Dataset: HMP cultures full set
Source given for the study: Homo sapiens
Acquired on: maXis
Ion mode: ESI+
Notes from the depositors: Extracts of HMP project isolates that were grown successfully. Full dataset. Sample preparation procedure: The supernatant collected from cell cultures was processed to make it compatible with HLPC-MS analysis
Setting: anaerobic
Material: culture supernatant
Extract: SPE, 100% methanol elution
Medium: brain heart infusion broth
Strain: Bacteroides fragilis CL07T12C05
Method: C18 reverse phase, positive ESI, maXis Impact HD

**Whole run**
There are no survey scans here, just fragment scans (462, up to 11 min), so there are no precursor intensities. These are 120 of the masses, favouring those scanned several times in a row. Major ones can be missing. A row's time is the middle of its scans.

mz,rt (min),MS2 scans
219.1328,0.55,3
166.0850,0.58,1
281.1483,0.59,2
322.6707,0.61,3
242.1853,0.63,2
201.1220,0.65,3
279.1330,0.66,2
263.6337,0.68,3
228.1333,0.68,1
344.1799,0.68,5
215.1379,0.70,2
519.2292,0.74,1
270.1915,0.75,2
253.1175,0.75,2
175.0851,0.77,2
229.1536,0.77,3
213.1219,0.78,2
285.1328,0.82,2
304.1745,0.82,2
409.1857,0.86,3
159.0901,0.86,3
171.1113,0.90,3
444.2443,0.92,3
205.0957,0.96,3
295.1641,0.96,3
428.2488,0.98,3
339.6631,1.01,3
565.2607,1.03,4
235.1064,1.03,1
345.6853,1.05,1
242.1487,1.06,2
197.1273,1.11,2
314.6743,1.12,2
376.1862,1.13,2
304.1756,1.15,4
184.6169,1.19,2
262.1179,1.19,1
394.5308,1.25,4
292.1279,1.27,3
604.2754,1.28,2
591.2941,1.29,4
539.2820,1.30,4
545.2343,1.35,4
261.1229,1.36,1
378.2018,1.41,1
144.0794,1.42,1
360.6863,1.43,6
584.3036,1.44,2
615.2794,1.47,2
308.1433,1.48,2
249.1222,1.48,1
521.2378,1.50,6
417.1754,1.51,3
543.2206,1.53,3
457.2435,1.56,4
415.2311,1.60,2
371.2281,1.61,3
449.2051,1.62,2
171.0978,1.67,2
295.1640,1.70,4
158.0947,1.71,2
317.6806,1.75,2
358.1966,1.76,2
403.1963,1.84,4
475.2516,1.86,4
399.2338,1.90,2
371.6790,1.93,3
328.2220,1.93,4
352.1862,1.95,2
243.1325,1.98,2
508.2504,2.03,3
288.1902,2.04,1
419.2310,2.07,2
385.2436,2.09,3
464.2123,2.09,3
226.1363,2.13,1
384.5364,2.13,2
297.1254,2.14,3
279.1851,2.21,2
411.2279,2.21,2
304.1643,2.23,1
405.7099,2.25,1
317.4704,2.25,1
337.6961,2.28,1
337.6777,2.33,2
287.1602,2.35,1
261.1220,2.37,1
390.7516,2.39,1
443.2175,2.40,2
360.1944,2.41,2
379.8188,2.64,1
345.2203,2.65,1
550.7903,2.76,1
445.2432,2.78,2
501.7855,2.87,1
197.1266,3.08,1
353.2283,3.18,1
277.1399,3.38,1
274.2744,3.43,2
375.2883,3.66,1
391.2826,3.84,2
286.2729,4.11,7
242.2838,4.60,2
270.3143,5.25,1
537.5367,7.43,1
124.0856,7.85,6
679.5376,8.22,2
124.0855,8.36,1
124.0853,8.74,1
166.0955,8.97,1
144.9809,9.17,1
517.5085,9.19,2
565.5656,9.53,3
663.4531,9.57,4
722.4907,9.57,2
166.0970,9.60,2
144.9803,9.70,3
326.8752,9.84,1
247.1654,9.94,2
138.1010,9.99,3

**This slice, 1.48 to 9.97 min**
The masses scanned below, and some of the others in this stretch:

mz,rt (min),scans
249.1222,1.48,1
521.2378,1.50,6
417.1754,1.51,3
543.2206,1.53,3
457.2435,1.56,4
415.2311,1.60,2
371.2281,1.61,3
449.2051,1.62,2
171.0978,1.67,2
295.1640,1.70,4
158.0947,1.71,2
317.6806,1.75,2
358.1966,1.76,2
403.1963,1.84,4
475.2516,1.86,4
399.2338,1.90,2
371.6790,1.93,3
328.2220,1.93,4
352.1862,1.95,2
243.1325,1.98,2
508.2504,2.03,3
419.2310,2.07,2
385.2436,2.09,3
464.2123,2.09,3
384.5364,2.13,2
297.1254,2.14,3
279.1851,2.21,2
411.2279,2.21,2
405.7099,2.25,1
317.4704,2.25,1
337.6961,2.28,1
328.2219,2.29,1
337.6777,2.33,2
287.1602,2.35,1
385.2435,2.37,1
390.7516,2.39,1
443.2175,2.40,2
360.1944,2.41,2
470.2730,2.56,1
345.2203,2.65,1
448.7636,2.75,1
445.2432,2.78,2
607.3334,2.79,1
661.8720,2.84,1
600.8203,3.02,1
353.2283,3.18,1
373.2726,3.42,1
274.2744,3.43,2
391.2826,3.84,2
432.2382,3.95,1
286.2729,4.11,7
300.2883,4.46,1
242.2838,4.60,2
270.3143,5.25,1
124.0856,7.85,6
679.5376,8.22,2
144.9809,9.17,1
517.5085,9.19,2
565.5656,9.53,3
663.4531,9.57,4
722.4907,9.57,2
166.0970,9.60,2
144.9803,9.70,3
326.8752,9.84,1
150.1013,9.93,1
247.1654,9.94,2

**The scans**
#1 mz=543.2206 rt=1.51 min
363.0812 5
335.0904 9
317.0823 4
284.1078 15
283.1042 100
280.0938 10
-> Ion formula C28H32N4NaO6+; adduct and structure open. Likely class: Carboxylic acids and derivatives.
Peak assignments:
- 335.0904 C12H16N4NaO6+
- 280.0938 C17H14NO3+

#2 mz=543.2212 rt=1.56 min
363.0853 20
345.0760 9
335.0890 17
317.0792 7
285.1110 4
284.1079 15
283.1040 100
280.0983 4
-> Ion formula C28H32N4NaO6+; adduct and structure open. Likely class: Carboxylic acids and derivatives.
Peak assignments:
- 345.0760 C13H14N4NaO6+
- 317.0792 C20H13O4+

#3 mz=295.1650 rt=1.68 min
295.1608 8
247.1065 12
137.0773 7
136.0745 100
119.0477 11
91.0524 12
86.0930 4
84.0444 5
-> [M+H]+ of C15H22N2O4: H-Tyr-Leu-OH, CC(C)CC(NC(=O)C(N)Cc1ccc(O)cc1)C(=O)O, or an isomer much like it. Likely class: Carboxylic acids and derivatives.
Chance of each structure for C15H22N2O4 [M+H]+:
- H-Tyr-Leu-OH, CC(C)CC(NC(=O)C(N)Cc1ccc(O)cc1)C(=O)O, p=39%
- H-Tyr-Ile-OH, CCC(C)C(NC(=O)C(N)Cc1ccc(O)cc1)C(=O)O, p=9%
- other, p=52%
Peak assignments:
- 295.1608 C15H23N2O4+ precursor
- 247.1065 C13H15N2O3+
- 136.0745 C8H10NO+
- 119.0477 C8H7O+
- 91.0524 C7H7+
- 84.0444 C4H6NO+

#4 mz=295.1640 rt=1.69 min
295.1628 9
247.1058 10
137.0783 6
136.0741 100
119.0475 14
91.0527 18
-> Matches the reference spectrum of H-Tyr-Leu-OH. Formula C15H22N2O4, ion [M+H]+, structure CC(C)CC(NC(=O)C(N)Cc1ccc(O)cc1)C(=O)O. The spectrum does not separate it from H-Tyr-Ile-OH (CCC(C)C(NC(=O)C(N)Cc1ccc(O)cc1)C(=O)O). Belongs to Organic acids and derivatives > Carboxylic acids and derivatives.
Peak assignments:
- 295.1628 C15H23N2O4+ precursor
- 136.0741 C8H10NO+
- 119.0475 C8H7O+
- 91.0527 C7H7+

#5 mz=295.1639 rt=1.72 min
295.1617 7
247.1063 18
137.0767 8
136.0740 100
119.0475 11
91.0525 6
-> [M+H]+ of C15H22N2O4: H-Tyr-Leu-OH, CC(C)CC(NC(=O)C(N)Cc1ccc(O)cc1)C(=O)O, or an isomer much like it. Likely class: Carboxylic acids and derivatives.
Chance of each structure for C15H22N2O4 [M+H]+:
- H-Tyr-Leu-OH, CC(C)CC(NC(=O)C(N)Cc1ccc(O)cc1)C(=O)O, p=40%
- H-Tyr-Ile-OH, CCC(C)C(NC(=O)C(N)Cc1ccc(O)cc1)C(=O)O, p=9%
- other, p=51%
Peak assignments:
- 295.1617 C15H23N2O4+ precursor
- 247.1063 C13H15N2O3+
- 136.0740 C8H10NO+
- 119.0475 C8H7O+
- 91.0525 C7H7+

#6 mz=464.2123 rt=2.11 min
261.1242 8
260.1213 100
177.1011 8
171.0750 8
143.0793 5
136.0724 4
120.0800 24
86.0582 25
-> Ion C21H30N5O7+, likely [M+H]+ of C21H29N5O7; structure open. Likely class: Carboxylic acids and derivatives.
Chance of each structure for C21H29N5O7 [M+H]+:
- CC(NC(=O)CNC(=O)C1CC(O)CN1C(=O)C(Cc1ccccc1)NC(=O)CN)C(=O)O (in silico), p=22%
- other, p=78%
Peak assignments:
- 260.1213 C10H18N3O5+
- 177.1011 C10H13N2O+
- 171.0750 C7H11N2O3+
- 143.0793 C6H11N2O2+
- 86.0582 C4H8NO+

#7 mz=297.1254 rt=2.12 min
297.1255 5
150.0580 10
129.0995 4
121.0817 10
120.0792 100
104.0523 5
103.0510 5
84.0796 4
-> Tentative: H-Phe-Met-OH (C14H20N2O3S, [M+H]+), CSCCC(NC(=O)C(N)Cc1ccccc1)C(=O)O, or a close isomer. Compound class: Organic acids and derivatives > Carboxylic acids and derivatives.
Peak assignments:
- 297.1255 C14H21N2O3S+ precursor
- 104.0523 C4H10NS+
- 84.0796 C5H10N+

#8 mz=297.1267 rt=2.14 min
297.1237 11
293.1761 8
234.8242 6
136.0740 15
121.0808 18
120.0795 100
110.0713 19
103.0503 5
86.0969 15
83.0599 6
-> Ion C14H21N2O3S+, likely [M+H]+ of C14H20N2O3S; structure open. Likely class: Carboxylic acids and derivatives.
Peak assignments:
- 297.1237 C14H21N2O3S+ precursor
- 136.0740 C8H10NO+
- 103.0503 C3H7N2O2+
- 83.0599 C4H7N2+

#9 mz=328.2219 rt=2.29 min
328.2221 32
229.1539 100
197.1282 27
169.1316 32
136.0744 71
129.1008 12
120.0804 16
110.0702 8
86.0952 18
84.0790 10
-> Ion C16H30N3O4+, likely [M+H]+ of C16H29N3O4; structure open. Likely class: Carboxylic acids and derivatives.
Chance of each structure for C16H29N3O4 [M+H]+:
- Diprotin B, CC(C)CC(NC(=O)C1CCCN1C(=O)C(N)C(C)C)C(=O)O, p=44%
- CCC(C)C(NC(=O)C1CCCN1C(=O)C(N)C(C)C)C(=O)O, p=30%
- other, p=26%
Peak assignments:
- 328.2221 C16H30N3O4+ precursor
- 229.1539 C14H19N3+•
- 169.1316 C9H17N2O+
- 136.0744 C8H10NO+
- 129.1008 C6H13N2O+
- 110.0702 C5H8N3+
- 86.0952 C5H12N+
- 84.0790 C5H10N+

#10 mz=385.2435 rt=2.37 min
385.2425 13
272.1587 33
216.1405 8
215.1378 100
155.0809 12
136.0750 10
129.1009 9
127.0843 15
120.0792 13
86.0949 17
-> Ion C18H33N4O5+, likely [M+H]+ of C18H32N4O5; structure open. Likely class: Polypeptides.
Chance of each structure for C18H32N4O5 [M+H]+:
- CCC(C)C(N)C(=O)NCC(=O)N1CCCC1C(=O)NC(C(=O)O)C(C)C (in silico), p=11%
- CC(C)CC(N)C(=O)NCC(=O)N1CCCC1C(=O)NC(C(=O)O)C(C)C (in silico), p=11%
- other, p=78%
Peak assignments:
- 385.2425 C18H33N4O5+ precursor
- 215.1378 C10H19N2O3+
- 155.0809 C7H11N2O2+
- 136.0750 C8H10NO+
- 129.1009 C6H13N2O+
- 127.0843 C6H11N2O+
- 86.0949 C5H12N+

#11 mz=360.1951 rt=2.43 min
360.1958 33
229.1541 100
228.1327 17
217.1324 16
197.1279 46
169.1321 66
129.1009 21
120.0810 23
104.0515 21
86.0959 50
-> Ion C16H30N3O4S+, likely [M+H]+ of C16H29N3O4S; structure open.
Chance of each structure for C16H29N3O4S [M+H]+:
- Met-Pro-Ile, CCC(C)C(NC(=O)C1CCCN1C(=O)C(N)CCSC)C(=O)O, p=10%
- Met-Pro-Leu, CSCCC(N)C(=O)N1CCCC1C(=O)NC(CC(C)C)C(=O)O, p=5%
- other, p=85%
Peak assignments:
- 229.1541 C14H19N3+•
- 228.1327 C10H18N3O3+
- 217.1324 C13H17N2O+
- 169.1321 C9H17N2O+
- 129.1009 C6H13N2O+
- 104.0515 C4H10NS+
- 86.0959 C5H12N+

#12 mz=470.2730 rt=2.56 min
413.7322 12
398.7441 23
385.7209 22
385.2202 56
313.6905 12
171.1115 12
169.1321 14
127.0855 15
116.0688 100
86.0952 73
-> Low-mass fragments fit 116.0688 C5H10NO2+, 86.0952 C5H12N+.

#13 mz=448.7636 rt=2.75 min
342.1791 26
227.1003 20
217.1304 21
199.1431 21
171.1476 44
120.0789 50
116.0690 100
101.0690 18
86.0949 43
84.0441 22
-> Low-mass fragments fit 116.0690 C5H10NO2+, 101.0690 C4H9N2O+, 86.0949 C5H12N+, 84.0441 C4H6NO+.

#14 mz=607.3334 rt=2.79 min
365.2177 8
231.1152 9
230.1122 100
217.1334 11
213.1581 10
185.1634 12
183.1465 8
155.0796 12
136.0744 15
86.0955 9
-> Low-mass fragments fit 86.0955 C5H12N+.

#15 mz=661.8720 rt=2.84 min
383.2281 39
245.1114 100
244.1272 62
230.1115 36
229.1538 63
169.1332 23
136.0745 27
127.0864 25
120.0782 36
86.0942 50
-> Low-mass fragments fit 127.0864 C6H11N2O+.

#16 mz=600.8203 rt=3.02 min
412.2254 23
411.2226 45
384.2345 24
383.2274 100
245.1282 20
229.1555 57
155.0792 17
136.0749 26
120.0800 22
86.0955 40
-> Low-mass fragments fit 136.0749 C8H10NO+, 86.0955 C5H12N+.

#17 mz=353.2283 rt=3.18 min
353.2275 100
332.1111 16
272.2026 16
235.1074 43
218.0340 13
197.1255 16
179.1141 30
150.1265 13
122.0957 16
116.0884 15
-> Low-mass fragments fit 150.1265 C10H16N+, 122.0957 C8H12N+.

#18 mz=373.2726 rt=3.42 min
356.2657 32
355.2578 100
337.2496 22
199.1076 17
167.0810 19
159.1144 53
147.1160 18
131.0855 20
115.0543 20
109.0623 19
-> Ion formula C24H37O3+; adduct and structure open.

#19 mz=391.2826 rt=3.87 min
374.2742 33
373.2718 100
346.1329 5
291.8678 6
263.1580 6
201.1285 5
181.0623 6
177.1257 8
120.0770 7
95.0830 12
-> Ion formula probably C24H39O4+.
Peak assignments:
- 373.2718 C24H37O3+
- 181.0623 C13H9O+
- 177.1257 C12H17O+

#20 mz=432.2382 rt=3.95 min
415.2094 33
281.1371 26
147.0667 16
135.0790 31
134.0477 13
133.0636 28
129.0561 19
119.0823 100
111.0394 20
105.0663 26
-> Ion formula probably C24H34NO6+. Much of the strong signal is not assigned to this ion.

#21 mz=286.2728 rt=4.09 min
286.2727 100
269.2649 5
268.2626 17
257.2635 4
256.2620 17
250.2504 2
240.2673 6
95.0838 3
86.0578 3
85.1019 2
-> Ion C17H36NO2+, likely [M+H]+ of C17H35NO2; structure open. A better scan would help confirm this.
Peak assignments:
- 286.2727 C17H36NO2+ precursor
- 268.2626 C17H34NO+
- 256.2620 C16H34NO+
- 250.2504 C17H32N+
- 240.2673 C16H34N+
- 95.0838 C7H11+

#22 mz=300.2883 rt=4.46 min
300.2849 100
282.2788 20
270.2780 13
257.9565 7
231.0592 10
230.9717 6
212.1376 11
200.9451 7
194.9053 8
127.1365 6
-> Ion formula probably C18H38NO2+.

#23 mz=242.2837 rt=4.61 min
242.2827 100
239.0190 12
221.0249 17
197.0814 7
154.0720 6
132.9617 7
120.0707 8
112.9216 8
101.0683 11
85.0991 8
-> Ion formula C16H36N+; adduct and structure open.

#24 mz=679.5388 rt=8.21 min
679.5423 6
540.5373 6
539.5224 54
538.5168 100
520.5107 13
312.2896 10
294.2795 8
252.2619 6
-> Ion C36H76N2O7P+, likely [M+H]+ of C36H75N2O7P; structure open. Likely class: Organic phosphoric acids and derivatives.

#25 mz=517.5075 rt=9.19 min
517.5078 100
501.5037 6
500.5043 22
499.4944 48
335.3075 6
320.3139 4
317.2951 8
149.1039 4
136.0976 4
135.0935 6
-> Ion formula probably C34H65N2O+. A better scan would help confirm this.
Peak assignments:
- 517.5078 C34H65N2O+ precursor
- 500.5043 C34H64N2+•
- 499.4944 C34H63N2+

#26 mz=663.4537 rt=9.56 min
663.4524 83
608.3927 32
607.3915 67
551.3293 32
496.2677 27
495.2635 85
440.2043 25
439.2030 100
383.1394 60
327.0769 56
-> Level 2: Tris(2,4-di-tert-butylphenyl)phosphate | C42H63O4P | [M+H]+ | CC(C)(C)c1ccc(OP(=O)(Oc2ccc(C(C)(C)C)cc2C(C)(C)C)Oc2ccc(C(C)(C)C)cc2C(C)(C)C)c(C(C)(C)C)c1. (Organic acids and derivatives > Organic phosphoric acids and derivatives).
Peak assignments:
- 663.4524 C42H64O4P+ precursor
- 495.2635 C30H40O4P+
- 383.1394 C22H24O4P+

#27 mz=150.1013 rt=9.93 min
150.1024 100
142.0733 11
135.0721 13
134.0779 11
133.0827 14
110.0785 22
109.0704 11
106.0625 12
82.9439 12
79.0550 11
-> Unassigned.

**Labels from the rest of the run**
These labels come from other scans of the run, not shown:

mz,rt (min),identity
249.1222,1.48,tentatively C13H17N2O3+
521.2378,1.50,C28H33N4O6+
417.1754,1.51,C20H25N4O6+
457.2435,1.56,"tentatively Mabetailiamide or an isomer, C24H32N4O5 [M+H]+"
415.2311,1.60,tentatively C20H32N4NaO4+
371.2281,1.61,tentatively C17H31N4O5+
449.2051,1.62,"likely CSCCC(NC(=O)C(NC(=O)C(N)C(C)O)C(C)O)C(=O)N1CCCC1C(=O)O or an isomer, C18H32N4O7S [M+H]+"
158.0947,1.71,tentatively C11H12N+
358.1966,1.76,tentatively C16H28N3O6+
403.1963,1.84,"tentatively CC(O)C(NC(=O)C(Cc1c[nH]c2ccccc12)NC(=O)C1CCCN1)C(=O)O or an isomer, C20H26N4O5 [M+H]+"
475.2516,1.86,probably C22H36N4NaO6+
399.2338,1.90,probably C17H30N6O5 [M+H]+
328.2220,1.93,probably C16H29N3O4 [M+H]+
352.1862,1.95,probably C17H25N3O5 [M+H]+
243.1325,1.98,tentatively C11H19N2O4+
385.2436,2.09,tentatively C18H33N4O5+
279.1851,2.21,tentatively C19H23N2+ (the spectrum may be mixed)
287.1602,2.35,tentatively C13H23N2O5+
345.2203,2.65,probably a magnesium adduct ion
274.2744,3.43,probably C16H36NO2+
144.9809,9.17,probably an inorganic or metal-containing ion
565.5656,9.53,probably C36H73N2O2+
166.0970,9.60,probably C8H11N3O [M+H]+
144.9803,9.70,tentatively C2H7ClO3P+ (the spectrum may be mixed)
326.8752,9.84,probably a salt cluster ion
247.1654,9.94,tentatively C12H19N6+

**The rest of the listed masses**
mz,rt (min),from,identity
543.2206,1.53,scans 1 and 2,C28H32N4NaO6+
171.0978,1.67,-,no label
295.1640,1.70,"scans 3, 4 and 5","H-Tyr-Leu-OH or an isomer, C15H22N2O4 [M+H]+"
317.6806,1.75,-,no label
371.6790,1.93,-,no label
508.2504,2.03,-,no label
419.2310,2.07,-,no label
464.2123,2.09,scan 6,probably C21H29N5O7 [M+H]+
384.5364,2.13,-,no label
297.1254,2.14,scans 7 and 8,"tentatively H-Phe-Met-OH or an isomer, C14H20N2O3S [M+H]+"
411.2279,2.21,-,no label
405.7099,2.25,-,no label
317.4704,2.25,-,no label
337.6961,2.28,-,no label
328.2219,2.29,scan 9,probably C16H29N3O4 [M+H]+
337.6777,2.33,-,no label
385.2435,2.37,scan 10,probably C18H32N4O5 [M+H]+
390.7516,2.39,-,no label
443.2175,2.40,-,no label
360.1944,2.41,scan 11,probably C16H29N3O4S [M+H]+
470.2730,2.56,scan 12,no label
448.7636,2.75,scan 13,no label
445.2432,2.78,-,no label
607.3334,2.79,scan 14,no label
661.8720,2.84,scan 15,no label
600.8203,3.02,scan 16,no label
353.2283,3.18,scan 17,no label
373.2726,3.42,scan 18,probably C24H37O3+
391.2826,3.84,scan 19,tentatively C24H39O4+
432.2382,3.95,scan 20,tentatively C24H34NO6+ (the spectrum may be mixed)
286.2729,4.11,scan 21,probably C17H35NO2 [M+H]+
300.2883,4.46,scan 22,tentatively C18H38NO2+
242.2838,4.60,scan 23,probably C16H36N+
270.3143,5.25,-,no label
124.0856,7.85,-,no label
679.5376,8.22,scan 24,probably C36H75N2O7P [M+H]+
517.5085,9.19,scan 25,tentatively C34H65N2O+
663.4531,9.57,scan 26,"putatively Tris(2,4-di-tert-butylphenyl)phosphate, C42H63O4P [M+H]+, usually a lab contaminant"
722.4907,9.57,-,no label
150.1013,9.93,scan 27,no label